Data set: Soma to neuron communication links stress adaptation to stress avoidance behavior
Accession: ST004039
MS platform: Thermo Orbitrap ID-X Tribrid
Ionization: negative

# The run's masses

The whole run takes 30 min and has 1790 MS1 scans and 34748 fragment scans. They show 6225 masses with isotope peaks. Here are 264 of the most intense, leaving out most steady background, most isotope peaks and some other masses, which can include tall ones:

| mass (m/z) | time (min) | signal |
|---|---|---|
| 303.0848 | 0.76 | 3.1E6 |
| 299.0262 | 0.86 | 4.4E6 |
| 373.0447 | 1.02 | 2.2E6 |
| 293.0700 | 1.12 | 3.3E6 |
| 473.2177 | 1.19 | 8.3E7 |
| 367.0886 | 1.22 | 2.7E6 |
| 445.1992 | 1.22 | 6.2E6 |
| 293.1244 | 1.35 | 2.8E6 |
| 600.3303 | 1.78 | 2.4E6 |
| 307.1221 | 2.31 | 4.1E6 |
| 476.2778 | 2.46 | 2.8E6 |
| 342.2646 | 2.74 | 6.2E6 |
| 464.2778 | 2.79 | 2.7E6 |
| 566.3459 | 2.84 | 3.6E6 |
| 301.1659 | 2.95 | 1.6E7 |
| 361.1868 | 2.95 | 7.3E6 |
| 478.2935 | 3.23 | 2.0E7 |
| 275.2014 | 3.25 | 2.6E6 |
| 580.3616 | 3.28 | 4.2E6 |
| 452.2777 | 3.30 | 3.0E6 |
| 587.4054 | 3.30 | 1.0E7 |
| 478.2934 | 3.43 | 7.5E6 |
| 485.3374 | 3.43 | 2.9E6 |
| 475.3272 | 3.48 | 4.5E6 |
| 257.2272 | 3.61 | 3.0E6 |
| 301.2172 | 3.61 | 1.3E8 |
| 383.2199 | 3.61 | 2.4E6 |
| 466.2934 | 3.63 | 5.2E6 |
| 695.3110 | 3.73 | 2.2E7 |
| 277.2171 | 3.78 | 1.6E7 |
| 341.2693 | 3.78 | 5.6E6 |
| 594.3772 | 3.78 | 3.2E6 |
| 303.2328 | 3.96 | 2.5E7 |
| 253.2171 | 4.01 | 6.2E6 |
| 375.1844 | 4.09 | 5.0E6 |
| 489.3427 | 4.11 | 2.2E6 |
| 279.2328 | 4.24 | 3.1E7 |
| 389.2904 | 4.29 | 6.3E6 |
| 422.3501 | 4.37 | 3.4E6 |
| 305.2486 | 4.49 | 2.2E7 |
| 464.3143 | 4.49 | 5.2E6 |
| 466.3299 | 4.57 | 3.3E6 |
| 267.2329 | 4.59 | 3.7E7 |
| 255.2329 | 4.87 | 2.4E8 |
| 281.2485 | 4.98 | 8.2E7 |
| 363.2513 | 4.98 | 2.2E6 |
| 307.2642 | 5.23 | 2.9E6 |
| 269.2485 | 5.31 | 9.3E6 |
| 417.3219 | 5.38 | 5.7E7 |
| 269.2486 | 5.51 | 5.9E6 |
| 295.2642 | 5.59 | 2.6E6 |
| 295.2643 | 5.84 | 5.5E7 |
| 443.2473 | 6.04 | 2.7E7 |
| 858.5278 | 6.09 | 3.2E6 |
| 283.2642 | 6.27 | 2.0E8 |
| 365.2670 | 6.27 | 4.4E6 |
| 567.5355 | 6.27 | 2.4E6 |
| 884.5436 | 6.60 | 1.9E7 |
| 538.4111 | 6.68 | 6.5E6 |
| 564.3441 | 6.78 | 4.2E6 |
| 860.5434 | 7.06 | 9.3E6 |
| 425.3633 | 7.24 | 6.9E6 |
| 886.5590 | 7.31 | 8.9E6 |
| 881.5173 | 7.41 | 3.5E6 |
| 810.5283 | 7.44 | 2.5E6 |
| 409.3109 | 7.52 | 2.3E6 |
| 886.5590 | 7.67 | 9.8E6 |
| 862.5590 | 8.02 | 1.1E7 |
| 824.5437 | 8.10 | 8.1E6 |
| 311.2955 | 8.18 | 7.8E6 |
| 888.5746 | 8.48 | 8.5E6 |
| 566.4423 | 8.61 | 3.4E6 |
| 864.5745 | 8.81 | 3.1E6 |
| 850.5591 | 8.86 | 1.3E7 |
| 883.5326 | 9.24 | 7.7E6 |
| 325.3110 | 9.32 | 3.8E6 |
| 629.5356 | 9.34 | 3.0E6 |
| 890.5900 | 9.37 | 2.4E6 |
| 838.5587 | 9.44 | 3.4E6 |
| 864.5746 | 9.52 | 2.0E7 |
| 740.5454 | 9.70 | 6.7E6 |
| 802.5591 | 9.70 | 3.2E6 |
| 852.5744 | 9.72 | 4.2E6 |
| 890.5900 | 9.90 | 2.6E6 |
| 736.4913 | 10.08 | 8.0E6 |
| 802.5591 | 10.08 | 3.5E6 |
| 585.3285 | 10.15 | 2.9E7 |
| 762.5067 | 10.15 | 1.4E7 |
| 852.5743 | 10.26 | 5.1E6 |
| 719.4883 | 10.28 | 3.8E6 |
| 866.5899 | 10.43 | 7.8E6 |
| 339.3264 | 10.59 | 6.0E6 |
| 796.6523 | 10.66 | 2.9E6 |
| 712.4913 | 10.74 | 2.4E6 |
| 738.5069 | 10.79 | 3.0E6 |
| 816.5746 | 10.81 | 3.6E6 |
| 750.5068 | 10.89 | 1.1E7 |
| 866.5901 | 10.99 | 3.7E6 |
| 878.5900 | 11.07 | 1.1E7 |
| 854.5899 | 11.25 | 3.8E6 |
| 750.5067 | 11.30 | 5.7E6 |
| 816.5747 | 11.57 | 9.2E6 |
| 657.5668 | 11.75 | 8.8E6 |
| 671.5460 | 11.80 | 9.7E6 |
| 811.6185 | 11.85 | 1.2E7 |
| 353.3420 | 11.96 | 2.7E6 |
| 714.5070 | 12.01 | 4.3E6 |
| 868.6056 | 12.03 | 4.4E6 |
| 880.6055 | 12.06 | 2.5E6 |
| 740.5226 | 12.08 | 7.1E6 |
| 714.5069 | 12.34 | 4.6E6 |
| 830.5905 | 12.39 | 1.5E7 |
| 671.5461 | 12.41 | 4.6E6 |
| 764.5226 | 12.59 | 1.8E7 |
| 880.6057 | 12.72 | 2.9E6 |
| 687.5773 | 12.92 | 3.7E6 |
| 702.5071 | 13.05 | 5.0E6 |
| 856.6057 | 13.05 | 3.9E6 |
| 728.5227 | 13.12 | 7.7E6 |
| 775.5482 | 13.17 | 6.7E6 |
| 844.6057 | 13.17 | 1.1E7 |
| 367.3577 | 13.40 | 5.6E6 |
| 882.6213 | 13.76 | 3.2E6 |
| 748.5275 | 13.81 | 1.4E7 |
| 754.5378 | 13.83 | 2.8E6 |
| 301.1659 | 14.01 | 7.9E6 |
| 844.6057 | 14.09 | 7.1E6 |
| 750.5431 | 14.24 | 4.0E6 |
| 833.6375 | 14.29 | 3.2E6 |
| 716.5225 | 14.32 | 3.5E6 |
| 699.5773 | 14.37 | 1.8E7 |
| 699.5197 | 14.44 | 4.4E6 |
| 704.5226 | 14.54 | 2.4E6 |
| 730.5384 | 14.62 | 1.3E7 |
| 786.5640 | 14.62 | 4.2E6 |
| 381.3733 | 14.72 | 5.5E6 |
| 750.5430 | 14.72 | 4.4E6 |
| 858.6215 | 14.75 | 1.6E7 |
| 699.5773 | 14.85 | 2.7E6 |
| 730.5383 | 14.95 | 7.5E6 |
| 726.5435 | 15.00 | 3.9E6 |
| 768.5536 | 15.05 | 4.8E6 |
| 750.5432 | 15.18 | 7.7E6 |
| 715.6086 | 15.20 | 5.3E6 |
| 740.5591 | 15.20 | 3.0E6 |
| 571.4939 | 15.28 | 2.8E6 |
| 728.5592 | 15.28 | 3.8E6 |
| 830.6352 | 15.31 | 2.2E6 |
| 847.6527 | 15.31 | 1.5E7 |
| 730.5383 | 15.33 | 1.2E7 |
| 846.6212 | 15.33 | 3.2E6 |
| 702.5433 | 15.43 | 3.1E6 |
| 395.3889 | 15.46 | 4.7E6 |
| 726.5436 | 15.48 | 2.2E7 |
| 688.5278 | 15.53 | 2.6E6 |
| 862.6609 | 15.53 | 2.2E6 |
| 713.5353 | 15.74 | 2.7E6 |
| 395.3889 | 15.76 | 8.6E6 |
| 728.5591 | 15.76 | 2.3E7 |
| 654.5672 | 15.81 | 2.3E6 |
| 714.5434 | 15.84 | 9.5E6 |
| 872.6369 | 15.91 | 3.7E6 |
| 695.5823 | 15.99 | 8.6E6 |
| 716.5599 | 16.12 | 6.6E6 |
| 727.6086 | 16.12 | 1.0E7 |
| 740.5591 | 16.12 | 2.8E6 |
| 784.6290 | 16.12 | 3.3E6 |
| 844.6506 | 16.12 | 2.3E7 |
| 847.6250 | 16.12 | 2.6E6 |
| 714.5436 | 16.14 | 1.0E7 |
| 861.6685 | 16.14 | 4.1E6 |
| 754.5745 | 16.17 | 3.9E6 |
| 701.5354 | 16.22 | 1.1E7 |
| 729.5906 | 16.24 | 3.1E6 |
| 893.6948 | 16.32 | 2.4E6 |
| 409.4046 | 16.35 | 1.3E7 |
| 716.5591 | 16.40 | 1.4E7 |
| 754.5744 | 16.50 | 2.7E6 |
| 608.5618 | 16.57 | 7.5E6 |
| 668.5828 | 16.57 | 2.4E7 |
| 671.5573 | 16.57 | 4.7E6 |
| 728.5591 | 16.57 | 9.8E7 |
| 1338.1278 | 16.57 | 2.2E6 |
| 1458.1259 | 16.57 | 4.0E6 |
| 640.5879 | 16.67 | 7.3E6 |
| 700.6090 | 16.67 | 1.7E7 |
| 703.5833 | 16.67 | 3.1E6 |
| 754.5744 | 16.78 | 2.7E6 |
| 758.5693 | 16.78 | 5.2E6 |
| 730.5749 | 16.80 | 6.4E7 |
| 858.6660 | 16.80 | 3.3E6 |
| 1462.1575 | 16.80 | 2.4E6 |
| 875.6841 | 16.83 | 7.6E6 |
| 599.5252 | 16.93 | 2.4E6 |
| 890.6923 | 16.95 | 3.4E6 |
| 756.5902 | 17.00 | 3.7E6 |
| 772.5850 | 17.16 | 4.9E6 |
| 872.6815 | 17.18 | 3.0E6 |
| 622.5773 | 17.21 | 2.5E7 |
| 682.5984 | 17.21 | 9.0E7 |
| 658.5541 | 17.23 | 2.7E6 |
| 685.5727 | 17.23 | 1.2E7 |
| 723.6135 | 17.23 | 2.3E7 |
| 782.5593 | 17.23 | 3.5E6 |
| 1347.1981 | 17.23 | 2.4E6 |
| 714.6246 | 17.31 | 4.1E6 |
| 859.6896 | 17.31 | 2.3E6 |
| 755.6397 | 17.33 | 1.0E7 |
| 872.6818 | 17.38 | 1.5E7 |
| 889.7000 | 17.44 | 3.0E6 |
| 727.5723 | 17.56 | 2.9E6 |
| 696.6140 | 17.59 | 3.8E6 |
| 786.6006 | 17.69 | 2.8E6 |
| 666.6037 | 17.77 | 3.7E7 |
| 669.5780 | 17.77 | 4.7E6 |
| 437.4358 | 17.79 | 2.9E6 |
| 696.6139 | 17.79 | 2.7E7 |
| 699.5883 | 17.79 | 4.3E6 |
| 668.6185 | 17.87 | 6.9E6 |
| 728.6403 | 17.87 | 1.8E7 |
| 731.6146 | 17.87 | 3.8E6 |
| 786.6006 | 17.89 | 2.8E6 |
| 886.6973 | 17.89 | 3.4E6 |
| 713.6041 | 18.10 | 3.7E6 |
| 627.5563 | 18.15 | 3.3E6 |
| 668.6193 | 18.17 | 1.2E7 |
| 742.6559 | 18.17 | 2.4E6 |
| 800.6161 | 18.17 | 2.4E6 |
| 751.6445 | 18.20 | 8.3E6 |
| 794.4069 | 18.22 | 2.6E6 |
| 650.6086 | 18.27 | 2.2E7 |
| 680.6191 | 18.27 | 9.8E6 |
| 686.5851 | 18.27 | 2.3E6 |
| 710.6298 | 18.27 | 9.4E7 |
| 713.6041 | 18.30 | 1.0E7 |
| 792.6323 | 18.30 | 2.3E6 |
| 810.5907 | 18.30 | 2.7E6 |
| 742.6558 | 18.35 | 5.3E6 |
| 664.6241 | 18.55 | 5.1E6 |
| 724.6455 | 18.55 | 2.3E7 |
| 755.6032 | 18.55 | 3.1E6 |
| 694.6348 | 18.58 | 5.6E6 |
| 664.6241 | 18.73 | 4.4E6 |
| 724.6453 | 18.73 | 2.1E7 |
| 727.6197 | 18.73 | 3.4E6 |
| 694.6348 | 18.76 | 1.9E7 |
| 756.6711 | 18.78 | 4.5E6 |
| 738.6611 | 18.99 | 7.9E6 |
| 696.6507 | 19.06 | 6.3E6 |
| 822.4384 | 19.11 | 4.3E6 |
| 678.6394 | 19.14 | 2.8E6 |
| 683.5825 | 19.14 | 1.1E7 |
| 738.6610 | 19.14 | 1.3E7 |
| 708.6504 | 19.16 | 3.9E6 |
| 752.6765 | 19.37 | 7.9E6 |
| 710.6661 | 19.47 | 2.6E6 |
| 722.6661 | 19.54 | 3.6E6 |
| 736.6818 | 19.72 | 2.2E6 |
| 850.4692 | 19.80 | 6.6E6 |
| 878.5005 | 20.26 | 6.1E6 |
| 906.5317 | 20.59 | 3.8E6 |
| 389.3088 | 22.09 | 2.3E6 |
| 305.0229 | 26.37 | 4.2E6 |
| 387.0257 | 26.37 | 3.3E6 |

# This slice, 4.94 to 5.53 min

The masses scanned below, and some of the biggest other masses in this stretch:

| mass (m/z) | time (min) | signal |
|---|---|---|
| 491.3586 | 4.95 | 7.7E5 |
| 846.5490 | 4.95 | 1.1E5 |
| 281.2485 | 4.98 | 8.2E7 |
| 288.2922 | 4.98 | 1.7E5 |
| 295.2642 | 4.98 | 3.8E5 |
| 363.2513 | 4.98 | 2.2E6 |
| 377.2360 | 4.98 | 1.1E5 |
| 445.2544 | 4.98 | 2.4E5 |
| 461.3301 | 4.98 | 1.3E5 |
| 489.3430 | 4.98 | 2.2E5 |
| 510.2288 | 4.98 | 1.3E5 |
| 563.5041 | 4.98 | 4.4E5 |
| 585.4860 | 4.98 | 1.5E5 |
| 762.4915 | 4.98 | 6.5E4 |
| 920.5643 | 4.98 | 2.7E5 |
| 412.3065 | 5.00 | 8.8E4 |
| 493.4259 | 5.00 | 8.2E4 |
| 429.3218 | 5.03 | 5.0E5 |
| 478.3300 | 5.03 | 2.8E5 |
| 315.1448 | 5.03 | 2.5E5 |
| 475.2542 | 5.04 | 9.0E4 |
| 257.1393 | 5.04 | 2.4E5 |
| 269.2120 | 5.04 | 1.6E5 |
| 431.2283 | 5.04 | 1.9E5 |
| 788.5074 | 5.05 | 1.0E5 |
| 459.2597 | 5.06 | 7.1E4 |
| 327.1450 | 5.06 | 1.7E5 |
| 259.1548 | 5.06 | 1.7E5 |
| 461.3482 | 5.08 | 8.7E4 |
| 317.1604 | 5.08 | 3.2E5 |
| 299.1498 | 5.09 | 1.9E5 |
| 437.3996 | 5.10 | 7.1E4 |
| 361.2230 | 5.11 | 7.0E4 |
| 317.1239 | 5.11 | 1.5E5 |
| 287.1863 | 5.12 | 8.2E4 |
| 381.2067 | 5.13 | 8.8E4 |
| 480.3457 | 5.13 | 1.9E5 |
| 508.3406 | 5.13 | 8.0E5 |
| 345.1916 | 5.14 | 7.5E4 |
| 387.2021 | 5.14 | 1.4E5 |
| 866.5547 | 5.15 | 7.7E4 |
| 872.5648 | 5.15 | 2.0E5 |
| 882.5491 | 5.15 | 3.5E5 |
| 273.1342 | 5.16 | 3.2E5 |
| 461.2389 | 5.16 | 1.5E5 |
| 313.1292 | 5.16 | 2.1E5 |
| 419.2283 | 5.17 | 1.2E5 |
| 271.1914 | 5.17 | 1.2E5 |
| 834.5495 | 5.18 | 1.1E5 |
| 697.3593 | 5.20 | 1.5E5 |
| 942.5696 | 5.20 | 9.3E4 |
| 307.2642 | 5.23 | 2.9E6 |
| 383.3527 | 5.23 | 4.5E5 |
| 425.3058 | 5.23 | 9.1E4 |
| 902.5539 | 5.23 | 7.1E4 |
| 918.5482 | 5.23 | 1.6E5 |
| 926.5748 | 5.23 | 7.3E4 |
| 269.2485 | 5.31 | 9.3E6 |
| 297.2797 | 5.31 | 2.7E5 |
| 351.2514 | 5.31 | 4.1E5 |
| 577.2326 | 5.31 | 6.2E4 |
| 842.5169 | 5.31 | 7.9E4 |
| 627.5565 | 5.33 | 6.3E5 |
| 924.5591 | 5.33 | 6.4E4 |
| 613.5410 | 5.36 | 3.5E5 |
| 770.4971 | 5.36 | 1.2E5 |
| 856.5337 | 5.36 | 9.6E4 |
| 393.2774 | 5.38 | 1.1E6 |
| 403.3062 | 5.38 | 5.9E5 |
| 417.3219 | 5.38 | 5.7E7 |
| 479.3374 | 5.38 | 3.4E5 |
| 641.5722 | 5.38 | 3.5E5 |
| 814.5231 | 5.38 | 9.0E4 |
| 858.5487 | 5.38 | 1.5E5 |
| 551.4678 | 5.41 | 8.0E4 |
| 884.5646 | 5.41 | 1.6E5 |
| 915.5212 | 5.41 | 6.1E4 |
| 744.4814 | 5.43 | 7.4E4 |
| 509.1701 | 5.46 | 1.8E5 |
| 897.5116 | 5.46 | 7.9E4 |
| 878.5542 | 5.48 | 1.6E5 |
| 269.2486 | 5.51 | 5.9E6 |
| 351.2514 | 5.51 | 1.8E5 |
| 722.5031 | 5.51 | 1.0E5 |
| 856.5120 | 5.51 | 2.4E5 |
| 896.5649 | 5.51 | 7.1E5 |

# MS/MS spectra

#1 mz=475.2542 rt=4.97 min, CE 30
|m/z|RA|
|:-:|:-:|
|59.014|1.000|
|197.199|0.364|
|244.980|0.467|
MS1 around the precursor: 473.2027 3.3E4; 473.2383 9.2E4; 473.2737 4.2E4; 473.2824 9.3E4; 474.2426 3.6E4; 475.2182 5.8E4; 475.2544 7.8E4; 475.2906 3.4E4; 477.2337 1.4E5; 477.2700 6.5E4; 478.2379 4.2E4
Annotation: Ion formula C23H39O10-; adduct and structure open. A better scan would help confirm this. Confidence 0.90. The spectrum may be mixed.
Peaks:
  59.014 = C2H3O2-

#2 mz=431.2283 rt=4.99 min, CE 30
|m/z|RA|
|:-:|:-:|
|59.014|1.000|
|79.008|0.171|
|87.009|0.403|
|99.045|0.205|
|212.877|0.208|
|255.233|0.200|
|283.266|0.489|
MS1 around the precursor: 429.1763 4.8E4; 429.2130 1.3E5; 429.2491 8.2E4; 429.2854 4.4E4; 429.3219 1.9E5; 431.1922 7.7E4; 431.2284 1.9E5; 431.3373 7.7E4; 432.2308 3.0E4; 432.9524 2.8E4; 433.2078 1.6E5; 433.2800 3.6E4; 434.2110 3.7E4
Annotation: Ion formula C21H35O9-; adduct and structure open. A better scan would help confirm this. Confidence 0.95.
Peaks:
  59.014 = C2H3O2-
  87.009 = C3H3O3-
  99.045 = C5H7O2-
  255.233 = C16H31O2-

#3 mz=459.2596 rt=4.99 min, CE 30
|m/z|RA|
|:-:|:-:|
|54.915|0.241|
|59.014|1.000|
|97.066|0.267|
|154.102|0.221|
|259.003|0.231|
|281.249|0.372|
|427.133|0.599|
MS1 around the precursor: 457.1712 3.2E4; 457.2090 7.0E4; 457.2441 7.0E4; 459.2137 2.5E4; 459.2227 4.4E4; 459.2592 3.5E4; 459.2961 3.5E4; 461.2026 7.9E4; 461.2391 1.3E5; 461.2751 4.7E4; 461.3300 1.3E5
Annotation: Best ion formula, uncertain: C23H39O9-. A better scan would help confirm this. Confidence 0.83. The spectrum may be mixed.
Peaks:
  59.014 = C2H3O2-
  97.066 = C6H9O-
  281.249 = C18H33O2-

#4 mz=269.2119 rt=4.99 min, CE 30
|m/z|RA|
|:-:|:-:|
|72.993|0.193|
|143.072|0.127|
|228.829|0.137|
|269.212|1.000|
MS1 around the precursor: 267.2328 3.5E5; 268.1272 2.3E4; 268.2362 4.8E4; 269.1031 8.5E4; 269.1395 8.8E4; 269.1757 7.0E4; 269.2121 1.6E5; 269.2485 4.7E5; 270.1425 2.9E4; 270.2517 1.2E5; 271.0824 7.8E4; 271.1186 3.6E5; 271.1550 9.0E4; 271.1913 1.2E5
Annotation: Best ion formula, uncertain: C16H29O3-. Confidence 0.83. The spectrum may be mixed.
Peaks:
  72.993 = C2HO3-
  143.072 = C7H11O3-
  269.212 = C16H29O3- (precursor)

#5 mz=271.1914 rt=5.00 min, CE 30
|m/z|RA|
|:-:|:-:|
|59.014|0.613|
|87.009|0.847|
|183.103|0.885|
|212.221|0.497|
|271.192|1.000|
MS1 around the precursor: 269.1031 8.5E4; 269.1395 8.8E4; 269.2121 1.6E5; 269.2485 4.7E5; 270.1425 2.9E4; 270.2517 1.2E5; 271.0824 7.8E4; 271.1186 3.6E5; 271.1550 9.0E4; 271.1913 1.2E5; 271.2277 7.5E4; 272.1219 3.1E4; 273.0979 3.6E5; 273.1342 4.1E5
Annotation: Best ion formula, uncertain: C15H27O4-. Confidence 0.88. The spectrum may be mixed.
Peaks:
  59.014 = C2H3O2-
  87.009 = C3H3O3-
  183.103 = C10H15O3- (loss of C5H12O)
  271.192 = C15H27O4- (precursor)

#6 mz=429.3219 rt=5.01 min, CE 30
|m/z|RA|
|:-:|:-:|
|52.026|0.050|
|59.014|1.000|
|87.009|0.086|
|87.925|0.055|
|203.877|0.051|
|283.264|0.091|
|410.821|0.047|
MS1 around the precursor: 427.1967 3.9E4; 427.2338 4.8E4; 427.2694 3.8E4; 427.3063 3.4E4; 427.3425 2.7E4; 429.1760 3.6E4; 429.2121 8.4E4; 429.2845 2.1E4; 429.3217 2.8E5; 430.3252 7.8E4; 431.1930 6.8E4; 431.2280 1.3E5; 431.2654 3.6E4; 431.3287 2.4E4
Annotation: Best ion formula, uncertain: C24H45O6-. Confidence 0.68.
Peaks:
  59.014 = C2H3O2-
  87.009 = C3H3O3-
  283.264 = C18H35O2-
Candidates for C24H46O6 [M-H]-, with the chance of each:
  Sorbitan stearate, CCCCCCCCCCCCCCCCCC(=O)OCC(O)C1OCC(O)C1O (0.15)
  something else (0.85)

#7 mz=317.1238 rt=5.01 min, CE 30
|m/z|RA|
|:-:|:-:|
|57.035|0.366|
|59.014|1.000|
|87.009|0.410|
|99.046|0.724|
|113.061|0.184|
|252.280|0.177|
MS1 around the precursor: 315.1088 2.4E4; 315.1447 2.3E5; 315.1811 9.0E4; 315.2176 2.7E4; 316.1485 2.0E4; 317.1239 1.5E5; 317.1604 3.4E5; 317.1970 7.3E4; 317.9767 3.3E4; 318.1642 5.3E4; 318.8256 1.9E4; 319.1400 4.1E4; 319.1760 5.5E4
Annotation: Best ion formula, uncertain: C14H21O8-. Confidence 0.57. The spectrum may be mixed.
Peaks:
  57.035 = C3H5O-
  59.014 = C2H3O2-
  87.009 = C3H3O3-
  99.046 = C5H7O2-
  113.061 = C6H9O2-

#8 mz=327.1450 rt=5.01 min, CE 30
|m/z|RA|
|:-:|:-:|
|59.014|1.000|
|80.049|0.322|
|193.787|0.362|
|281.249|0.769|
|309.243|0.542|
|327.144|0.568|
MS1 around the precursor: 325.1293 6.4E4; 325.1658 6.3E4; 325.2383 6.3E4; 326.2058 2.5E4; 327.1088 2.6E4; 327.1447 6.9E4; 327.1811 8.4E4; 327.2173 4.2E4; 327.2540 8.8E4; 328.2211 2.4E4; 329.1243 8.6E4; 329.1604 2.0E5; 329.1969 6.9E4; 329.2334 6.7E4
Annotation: Best ion formula, uncertain: C16H23O7-. A better scan would help confirm this. The spectrum may be mixed.

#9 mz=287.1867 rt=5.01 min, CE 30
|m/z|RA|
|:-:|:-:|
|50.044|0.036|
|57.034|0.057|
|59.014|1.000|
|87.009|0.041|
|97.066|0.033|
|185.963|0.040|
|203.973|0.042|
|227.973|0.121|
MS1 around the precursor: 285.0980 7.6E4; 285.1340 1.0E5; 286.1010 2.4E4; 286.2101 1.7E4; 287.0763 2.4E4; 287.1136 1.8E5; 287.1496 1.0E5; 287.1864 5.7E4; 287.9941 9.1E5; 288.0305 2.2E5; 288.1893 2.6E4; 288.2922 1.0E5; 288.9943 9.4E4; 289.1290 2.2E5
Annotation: Unknown. The spectrum may be mixed.

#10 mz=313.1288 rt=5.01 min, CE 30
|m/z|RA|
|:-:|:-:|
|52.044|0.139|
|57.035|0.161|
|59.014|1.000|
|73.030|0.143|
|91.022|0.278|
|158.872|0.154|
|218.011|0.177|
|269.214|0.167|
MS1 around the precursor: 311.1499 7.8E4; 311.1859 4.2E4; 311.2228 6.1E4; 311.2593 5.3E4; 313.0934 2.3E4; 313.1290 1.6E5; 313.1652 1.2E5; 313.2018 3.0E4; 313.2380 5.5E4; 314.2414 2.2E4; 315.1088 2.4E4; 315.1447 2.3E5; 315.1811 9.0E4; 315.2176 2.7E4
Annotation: Best ion formula, uncertain: C15H21O7-. A better scan would help confirm this. Confidence 0.83. The spectrum may be mixed.
Peaks:
  57.035 = C3H5O-
  59.014 = C2H3O2-
  73.030 = C3H5O2-

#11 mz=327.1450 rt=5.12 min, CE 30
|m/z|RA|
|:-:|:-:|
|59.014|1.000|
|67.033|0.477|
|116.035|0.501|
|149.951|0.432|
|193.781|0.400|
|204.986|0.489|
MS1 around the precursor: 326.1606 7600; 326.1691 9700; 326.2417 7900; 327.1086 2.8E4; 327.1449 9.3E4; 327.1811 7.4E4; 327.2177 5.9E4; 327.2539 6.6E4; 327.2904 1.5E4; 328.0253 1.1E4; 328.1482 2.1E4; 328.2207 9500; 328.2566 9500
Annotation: Best ion formula, uncertain: C16H23O7-. A better scan would help confirm this. The spectrum may be mixed.

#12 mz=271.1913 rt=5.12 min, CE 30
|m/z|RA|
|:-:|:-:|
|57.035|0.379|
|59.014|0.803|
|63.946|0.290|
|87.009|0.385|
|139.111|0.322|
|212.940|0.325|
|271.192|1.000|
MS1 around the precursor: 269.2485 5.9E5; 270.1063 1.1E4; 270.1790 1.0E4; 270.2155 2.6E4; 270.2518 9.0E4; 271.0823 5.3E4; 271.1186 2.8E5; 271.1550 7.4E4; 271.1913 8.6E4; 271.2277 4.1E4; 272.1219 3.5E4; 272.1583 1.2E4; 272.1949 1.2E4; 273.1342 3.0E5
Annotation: Best ion formula, uncertain: C15H27O4-. Confidence 0.79. The spectrum may be mixed.
Peaks:
  57.035 = C3H5O-
  59.014 = C2H3O2-
  87.009 = C3H3O3-
  271.192 = C15H27O4- (precursor)

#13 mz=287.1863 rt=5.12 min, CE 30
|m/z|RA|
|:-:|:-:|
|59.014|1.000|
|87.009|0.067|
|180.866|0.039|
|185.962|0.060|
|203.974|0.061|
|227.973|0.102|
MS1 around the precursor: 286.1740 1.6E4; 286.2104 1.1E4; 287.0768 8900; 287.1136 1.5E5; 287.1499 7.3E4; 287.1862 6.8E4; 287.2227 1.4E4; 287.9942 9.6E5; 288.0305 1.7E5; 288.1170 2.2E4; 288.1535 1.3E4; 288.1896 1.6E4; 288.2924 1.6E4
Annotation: Best ion formula, uncertain: C15H27O5-. Another ion of the same compound would help confirm this. Confidence 0.63. The spectrum may be mixed.
Peaks:
  59.014 = C2H3O2-
  87.009 = C3H3O3-

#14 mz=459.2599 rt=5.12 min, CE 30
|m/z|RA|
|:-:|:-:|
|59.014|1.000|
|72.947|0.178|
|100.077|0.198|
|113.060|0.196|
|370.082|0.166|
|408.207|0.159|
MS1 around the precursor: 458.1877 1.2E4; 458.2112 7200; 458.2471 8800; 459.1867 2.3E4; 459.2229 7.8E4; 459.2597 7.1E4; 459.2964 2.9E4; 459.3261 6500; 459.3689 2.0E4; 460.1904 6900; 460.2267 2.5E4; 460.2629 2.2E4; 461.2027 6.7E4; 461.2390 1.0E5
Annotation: Best ion formula, uncertain: C23H39O9-. A better scan would help confirm this. Confidence 0.88. The spectrum may be mixed.
Peaks:
  59.014 = C2H3O2-
  113.060 = C6H9O2-

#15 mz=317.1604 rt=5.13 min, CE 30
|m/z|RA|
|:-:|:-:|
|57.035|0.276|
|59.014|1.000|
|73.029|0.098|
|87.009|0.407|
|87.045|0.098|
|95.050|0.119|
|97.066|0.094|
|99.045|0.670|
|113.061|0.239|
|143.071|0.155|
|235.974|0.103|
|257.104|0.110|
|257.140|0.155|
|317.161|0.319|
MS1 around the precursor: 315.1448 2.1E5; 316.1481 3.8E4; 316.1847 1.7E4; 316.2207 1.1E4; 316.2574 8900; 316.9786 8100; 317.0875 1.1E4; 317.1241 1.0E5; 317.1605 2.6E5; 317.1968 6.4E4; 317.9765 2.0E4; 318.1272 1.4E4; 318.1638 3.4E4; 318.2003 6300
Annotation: Best ion formula, uncertain: C15H25O7-. Confidence 0.69.
Peaks:
  57.035 = C3H5O-
  59.014 = C2H3O2-
  73.029 = C3H5O2-
  87.009 = C3H3O3-
  87.045 = C4H7O2-
  95.050 = C6H7O-
  97.066 = C6H9O-
  99.045 = C5H7O2-
  113.061 = C6H9O2-
  143.071 = C7H11O3-
  257.140 = C13H21O5- (loss of C2H4O2)
  317.161 = C15H25O7- (precursor)

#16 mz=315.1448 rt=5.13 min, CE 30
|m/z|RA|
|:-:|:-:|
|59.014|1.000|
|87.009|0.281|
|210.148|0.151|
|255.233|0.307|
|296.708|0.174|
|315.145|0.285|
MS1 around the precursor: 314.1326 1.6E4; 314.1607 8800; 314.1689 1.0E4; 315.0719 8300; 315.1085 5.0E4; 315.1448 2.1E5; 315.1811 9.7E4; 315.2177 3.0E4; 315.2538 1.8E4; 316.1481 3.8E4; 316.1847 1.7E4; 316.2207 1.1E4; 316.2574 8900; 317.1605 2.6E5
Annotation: Ion formula C15H23O7-; adduct and structure open. A better scan would help confirm this. Confidence 0.93.
Peaks:
  59.014 = C2H3O2-
  87.009 = C3H3O3-
  315.145 = C15H23O7- (precursor)

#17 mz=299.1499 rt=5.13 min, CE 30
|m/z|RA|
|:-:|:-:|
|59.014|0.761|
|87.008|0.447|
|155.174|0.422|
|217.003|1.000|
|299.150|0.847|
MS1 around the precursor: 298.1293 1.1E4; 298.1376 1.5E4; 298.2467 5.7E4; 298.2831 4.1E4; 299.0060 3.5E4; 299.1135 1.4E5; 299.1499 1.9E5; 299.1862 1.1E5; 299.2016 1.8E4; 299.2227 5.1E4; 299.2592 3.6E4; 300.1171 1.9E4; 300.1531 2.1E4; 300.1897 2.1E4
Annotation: Best ion formula, uncertain: C15H23O6-. A better scan would help confirm this. The spectrum may be mixed.

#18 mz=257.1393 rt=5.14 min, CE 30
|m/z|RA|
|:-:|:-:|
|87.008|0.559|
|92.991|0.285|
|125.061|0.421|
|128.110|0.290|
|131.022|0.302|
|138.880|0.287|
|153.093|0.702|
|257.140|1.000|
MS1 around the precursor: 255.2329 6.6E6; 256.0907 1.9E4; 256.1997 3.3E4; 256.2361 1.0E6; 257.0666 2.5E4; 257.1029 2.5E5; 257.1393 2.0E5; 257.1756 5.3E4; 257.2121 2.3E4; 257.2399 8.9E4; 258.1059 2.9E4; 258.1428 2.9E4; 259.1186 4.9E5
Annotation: Best ion formula, uncertain: C13H21O5-. Confidence 0.80. The spectrum may be mixed.
Peaks:
  87.008 = C3H3O3-
  125.061 = C7H9O2-
  153.093 = C9H13O2-
  257.140 = C13H21O5- (precursor)

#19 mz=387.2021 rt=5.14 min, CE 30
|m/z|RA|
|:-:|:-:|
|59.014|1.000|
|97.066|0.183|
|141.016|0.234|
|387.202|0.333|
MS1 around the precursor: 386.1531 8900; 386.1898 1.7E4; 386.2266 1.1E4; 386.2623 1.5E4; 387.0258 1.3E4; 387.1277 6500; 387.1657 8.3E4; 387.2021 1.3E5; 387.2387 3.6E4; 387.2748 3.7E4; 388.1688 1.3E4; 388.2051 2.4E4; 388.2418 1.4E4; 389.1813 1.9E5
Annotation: Ion formula C19H31O8-; adduct and structure open. A better scan would help confirm this. Confidence 0.97. The spectrum may be mixed.
Peaks:
  59.014 = C2H3O2-
  97.066 = C6H9O-
  387.202 = C19H31O8- (precursor)

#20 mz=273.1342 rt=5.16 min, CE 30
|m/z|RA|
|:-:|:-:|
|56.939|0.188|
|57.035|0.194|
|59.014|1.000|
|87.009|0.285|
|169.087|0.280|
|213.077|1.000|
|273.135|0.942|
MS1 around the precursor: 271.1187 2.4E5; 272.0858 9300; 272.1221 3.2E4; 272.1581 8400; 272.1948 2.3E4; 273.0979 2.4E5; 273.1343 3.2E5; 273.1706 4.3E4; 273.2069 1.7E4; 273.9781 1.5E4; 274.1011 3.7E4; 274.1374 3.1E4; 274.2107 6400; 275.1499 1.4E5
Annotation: Ion formula C13H21O6-; adduct and structure open. Confidence 1.00.
Peaks:
  57.035 = C3H5O-
  59.014 = C2H3O2-
  87.009 = C3H3O3-
  169.087 = C9H13O3-
  213.077 = C10H13O5- (loss of C3H8O)
  273.135 = C13H21O6- (precursor)

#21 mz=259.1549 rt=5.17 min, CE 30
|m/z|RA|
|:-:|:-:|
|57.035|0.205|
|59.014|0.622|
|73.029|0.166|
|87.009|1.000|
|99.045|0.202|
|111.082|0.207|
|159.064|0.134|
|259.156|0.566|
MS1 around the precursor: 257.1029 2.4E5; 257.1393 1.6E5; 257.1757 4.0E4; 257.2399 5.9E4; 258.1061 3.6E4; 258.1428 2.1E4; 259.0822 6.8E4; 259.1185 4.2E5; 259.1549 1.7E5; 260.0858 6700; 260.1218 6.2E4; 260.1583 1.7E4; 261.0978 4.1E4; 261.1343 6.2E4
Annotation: Ion formula C13H23O5-; adduct and structure open. Confidence 1.00.
Peaks:
  57.035 = C3H5O-
  59.014 = C2H3O2-
  73.029 = C3H5O2-
  87.009 = C3H3O3-
  99.045 = C5H7O2-
  111.082 = C7H11O-
  259.156 = C13H23O5- (precursor)

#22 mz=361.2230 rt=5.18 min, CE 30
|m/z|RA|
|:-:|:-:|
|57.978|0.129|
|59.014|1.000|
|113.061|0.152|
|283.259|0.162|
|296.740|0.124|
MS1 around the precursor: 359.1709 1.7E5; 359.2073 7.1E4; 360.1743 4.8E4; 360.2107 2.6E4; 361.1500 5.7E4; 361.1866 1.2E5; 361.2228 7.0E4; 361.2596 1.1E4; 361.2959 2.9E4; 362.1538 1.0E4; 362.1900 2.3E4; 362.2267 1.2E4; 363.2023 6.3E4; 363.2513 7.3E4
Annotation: Ion formula C18H33O7-; adduct and structure open. Confidence 0.91.
Peaks:
  59.014 = C2H3O2-
  113.061 = C6H9O2-

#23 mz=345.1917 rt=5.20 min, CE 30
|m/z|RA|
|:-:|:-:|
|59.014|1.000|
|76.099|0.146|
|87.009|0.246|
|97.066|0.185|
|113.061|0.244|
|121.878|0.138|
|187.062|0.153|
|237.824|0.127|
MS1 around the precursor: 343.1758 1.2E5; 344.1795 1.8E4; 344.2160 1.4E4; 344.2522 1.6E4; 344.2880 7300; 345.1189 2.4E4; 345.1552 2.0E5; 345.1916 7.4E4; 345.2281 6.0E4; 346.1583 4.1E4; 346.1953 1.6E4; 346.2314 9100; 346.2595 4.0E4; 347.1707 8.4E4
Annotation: Ion formula C17H29O7-; adduct and structure open. Confidence 0.97.
Peaks:
  59.014 = C2H3O2-
  87.009 = C3H3O3-
  97.066 = C6H9O-
  113.061 = C6H9O2-

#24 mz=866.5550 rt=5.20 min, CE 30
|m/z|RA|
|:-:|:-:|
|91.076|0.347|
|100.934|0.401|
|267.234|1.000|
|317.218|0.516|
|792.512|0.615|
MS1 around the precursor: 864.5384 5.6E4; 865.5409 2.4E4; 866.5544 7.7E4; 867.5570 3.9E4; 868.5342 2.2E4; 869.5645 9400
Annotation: Best ion formula, uncertain: C47H81NO11P-. A better scan would help confirm this.

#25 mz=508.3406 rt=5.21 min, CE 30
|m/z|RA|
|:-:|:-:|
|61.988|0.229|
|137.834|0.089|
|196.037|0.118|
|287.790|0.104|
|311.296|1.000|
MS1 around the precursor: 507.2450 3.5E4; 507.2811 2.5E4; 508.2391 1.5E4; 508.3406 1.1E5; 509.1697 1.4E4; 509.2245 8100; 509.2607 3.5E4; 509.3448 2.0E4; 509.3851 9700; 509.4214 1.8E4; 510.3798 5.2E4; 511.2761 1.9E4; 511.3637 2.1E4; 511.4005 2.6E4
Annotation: Fragments are those of a lysophosphatidylethanolamine. Mass fits LPE 20:0, C25H52NO7P, as [M-H]-.
Peaks:
  196.037 = C5H11NO5P-
  311.296 = C20H39O2-

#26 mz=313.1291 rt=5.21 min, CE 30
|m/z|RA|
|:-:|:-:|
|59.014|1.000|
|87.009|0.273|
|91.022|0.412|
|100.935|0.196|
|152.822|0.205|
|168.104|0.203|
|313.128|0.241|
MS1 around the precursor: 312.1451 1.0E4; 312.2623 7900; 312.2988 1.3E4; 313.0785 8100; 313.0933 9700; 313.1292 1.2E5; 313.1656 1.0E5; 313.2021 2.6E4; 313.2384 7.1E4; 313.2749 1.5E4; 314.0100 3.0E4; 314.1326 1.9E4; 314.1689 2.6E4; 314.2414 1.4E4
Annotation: Best ion formula, uncertain: C15H21O7-. A better scan would help confirm this. Confidence 0.82. The spectrum may be mixed.
Peaks:
  59.014 = C2H3O2-
  87.009 = C3H3O3-
  313.128 = C15H21O7- (precursor)

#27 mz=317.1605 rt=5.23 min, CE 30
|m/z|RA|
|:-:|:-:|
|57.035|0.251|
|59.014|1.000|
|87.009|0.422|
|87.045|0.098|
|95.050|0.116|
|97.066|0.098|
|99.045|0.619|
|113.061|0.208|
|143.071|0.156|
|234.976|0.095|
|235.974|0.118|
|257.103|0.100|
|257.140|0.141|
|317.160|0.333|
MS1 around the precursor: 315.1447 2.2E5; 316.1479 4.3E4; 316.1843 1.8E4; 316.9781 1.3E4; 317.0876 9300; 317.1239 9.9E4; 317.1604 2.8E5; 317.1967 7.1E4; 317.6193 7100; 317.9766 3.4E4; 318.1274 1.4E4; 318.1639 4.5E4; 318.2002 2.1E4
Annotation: Best ion formula, uncertain: C15H25O7-. Confidence 0.69.
Peaks:
  57.035 = C3H5O-
  59.014 = C2H3O2-
  87.009 = C3H3O3-
  87.045 = C4H7O2-
  95.050 = C6H7O-
  97.066 = C6H9O-
  99.045 = C5H7O2-
  113.061 = C6H9O2-
  143.071 = C7H11O3-
  257.103 = C12H17O6- (loss of C3H8O)
  317.160 = C15H25O7- (precursor)

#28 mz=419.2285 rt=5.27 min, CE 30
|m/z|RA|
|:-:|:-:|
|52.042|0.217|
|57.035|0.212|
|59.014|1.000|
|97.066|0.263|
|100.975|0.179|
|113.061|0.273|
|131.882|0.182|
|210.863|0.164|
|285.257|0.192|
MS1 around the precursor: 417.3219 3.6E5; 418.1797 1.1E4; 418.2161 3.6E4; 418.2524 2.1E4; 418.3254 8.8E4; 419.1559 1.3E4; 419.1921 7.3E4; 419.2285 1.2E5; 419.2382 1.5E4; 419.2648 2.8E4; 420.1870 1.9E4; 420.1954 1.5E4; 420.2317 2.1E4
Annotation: Ion formula C20H35O9-; adduct and structure open. Confidence 0.94.
Peaks:
  57.035 = C3H5O-
  59.014 = C2H3O2-
  97.066 = C6H9O-
  113.061 = C6H9O2-

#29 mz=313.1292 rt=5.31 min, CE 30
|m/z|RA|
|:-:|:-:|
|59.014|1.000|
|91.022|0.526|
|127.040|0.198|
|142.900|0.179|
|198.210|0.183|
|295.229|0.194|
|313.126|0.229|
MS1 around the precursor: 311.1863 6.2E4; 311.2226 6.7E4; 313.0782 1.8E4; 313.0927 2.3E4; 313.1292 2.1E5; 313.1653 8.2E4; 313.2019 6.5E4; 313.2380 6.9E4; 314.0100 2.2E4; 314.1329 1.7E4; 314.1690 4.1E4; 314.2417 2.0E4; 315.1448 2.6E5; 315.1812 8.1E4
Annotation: Ion formula C15H21O7-; adduct and structure open. Another ion of the same compound would help confirm this. Confidence 0.93.
Peaks:
  59.014 = C2H3O2-
  127.040 = C6H7O3-
  313.126 = C15H21O7- (precursor)

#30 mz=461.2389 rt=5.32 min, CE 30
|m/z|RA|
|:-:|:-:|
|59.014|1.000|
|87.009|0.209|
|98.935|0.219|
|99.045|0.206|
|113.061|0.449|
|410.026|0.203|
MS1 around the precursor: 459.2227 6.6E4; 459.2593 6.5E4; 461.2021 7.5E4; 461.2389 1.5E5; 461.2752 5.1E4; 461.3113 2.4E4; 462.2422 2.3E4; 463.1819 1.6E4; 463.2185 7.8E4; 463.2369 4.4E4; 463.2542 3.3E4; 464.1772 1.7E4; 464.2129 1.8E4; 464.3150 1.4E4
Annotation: Best ion formula, uncertain: C22H37O10-. Confidence 0.71.
Peaks:
  59.014 = C2H3O2-
  87.009 = C3H3O3-
  99.045 = C5H7O2-
  113.061 = C6H9O2-

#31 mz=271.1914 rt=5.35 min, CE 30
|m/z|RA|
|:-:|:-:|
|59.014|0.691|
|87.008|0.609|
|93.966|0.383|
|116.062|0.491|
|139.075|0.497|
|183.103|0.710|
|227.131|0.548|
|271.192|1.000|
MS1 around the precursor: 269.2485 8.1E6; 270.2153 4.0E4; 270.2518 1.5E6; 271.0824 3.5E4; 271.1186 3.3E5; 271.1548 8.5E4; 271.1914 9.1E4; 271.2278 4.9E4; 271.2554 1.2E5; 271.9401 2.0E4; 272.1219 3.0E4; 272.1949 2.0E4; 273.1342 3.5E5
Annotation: Ion formula C15H27O4-; adduct and structure open. Confidence 0.99.
Peaks:
  59.014 = C2H3O2-
  87.008 = C3H3O3-
  116.062 = C9H8-•
  183.103 = C10H15O3- (loss of C5H12O)
  271.192 = C15H27O4- (precursor)

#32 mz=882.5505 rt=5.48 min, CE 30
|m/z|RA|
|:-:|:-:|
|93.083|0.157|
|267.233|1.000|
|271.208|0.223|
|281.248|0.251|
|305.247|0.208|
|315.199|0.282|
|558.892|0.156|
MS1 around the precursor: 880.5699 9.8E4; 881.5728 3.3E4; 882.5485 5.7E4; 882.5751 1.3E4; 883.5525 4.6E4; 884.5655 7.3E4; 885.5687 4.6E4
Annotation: [M+HCOO]- of C46H80NO10P; a weak lead is CCCCCCC=CCCCCCCCCCC(=O)OCC(COP(=O)([O-])OCC[N+](C)(C)C)OC(=O)CCCC=CCC1C=CC(=O)C1C=CC(O)CCCCC or something close to it. A better scan would help confirm this. Confidence 0.51.
Peaks:
  267.233 = C17H31O2-
  281.248 = C18H33O2-
  315.199 = C23H25N-•

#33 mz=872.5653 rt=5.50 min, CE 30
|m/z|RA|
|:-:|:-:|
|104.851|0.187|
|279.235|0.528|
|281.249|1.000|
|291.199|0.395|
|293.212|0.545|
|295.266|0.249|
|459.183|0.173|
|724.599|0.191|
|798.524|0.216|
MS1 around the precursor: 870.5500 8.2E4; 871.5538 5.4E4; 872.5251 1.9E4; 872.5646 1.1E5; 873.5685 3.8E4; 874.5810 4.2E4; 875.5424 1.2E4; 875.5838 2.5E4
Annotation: Best ion formula, uncertain: C46H83NO12P-. Confidence 0.63.
Peaks:
  281.249 = C18H33O2-
  291.199 = C21H25N-•
  293.212 = C18H29O3-

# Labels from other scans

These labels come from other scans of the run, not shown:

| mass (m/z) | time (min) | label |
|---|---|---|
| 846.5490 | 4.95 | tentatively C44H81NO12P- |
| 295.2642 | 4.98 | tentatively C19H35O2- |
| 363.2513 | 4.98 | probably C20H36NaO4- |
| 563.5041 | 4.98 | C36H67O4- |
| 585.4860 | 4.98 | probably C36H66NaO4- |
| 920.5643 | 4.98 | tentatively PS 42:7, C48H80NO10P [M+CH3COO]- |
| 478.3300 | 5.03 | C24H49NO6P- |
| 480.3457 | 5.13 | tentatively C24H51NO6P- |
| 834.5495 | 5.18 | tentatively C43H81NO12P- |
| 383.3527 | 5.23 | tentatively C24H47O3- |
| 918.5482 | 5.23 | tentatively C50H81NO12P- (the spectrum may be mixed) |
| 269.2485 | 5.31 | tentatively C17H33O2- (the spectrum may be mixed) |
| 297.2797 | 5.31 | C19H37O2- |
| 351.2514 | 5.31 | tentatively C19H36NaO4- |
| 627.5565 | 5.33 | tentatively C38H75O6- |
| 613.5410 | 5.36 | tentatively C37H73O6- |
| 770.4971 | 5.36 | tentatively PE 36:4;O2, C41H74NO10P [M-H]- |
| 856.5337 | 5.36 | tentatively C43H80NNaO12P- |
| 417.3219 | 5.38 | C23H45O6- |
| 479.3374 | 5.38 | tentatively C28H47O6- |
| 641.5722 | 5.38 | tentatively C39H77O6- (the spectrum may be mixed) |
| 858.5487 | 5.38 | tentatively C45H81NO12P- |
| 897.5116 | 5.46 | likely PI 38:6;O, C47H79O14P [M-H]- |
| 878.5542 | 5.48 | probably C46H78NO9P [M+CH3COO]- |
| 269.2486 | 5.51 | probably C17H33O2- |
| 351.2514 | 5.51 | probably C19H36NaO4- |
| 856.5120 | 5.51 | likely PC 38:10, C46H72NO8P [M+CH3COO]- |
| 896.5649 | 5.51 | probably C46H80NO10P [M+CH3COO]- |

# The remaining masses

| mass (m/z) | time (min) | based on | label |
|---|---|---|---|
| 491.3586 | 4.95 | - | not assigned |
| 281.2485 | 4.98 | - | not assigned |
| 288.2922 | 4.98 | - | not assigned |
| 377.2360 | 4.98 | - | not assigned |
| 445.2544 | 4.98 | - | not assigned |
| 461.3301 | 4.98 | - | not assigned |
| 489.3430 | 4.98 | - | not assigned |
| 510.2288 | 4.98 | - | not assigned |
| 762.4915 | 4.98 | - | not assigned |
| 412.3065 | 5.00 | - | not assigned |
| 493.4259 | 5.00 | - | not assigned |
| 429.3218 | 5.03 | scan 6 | tentatively C24H45O6- |
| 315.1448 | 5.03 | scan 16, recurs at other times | probably C15H23O7- (perhaps background, or a peak's tail) |
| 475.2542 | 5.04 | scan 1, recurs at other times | probably C23H39O10- (the spectrum may be mixed) (perhaps background, or a peak's tail) |
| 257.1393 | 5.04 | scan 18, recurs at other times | tentatively C13H21O5- (the spectrum may be mixed) (perhaps background, or a peak's tail) |
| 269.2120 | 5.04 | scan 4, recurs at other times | tentatively C16H29O3- (the spectrum may be mixed) (perhaps background, or a peak's tail) |
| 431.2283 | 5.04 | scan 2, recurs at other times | probably C21H35O9- (perhaps background, or a peak's tail) |
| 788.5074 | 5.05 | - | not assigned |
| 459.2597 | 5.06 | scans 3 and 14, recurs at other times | tentatively C23H39O9- (the spectrum may be mixed) (perhaps background, or a peak's tail) |
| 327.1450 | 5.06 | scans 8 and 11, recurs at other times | tentatively C16H23O7- (the spectrum may be mixed) (perhaps background, or a peak's tail) |
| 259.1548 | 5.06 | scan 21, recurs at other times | C13H23O5- (perhaps background, or a peak's tail) |
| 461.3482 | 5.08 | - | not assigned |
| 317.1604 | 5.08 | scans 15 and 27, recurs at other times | tentatively C15H25O7- (perhaps background, or a peak's tail) |
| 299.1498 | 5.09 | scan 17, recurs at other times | tentatively C15H23O6- (the spectrum may be mixed) (perhaps background, or a peak's tail) |
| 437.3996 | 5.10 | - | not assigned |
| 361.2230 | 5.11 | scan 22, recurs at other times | C18H33O7- (perhaps background, or a peak's tail) |
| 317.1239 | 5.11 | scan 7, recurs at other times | tentatively C14H21O8- (the spectrum may be mixed) (perhaps background, or a peak's tail) |
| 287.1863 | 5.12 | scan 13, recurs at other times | tentatively C15H27O5- (the spectrum may be mixed) (perhaps background, or a peak's tail) |
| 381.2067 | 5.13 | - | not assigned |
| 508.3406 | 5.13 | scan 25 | LPE 20:0, C25H52NO7P [M-H]- |
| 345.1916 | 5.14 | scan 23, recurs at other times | C17H29O7- (perhaps background, or a peak's tail) |
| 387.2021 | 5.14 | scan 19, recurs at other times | probably C19H31O8- (the spectrum may be mixed) (perhaps background, or a peak's tail) |
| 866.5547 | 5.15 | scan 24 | tentatively C47H81NO11P- |
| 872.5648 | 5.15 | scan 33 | tentatively C46H83NO12P- |
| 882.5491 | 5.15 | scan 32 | tentatively CCCCCCC=CCCCCCCCCCC(=O)OCC(COP(=O)([O-])OCC[N+](C)(C)C)OC(=O)CCCC=CCC1C=CC(=O)C1C=CC(O)CCCCC or an isomer, C46H80NO10P [M+HCOO]- |
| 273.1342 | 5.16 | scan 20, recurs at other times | C13H21O6- (perhaps background, or a peak's tail) |
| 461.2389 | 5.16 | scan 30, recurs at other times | tentatively C22H37O10- (perhaps background, or a peak's tail) |
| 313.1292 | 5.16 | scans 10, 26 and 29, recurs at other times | tentatively C15H21O7- (the spectrum may be mixed) (perhaps background, or a peak's tail) |
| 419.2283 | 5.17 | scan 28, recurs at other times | C20H35O9- (perhaps background, or a peak's tail) |
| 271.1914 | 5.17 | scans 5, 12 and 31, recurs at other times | tentatively C15H27O4- (the spectrum may be mixed) (perhaps background, or a peak's tail) |
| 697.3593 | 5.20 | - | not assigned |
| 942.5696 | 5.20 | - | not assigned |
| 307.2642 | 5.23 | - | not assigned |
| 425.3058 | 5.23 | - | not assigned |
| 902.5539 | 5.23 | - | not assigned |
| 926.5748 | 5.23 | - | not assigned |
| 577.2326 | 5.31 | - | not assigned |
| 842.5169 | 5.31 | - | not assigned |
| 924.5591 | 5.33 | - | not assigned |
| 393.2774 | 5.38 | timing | probably [M+Cl]- of the molecule that gives 417.3219 (C21H42O4) |
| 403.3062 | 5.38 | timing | probably [M+HCOO]- of the molecule that gives 417.3219 (C21H42O4) |
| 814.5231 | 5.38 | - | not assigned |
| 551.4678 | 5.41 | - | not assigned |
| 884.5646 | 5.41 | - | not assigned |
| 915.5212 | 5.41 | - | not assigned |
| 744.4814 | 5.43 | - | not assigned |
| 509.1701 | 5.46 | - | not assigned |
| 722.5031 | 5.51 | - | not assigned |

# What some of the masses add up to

- At 5.38 min, 3 masses probably come from one molecule, C21H42O4: 417.3219 [M+CH3COO]-, 403.3062 [M+HCOO]- and 393.2774 [M+Cl]-.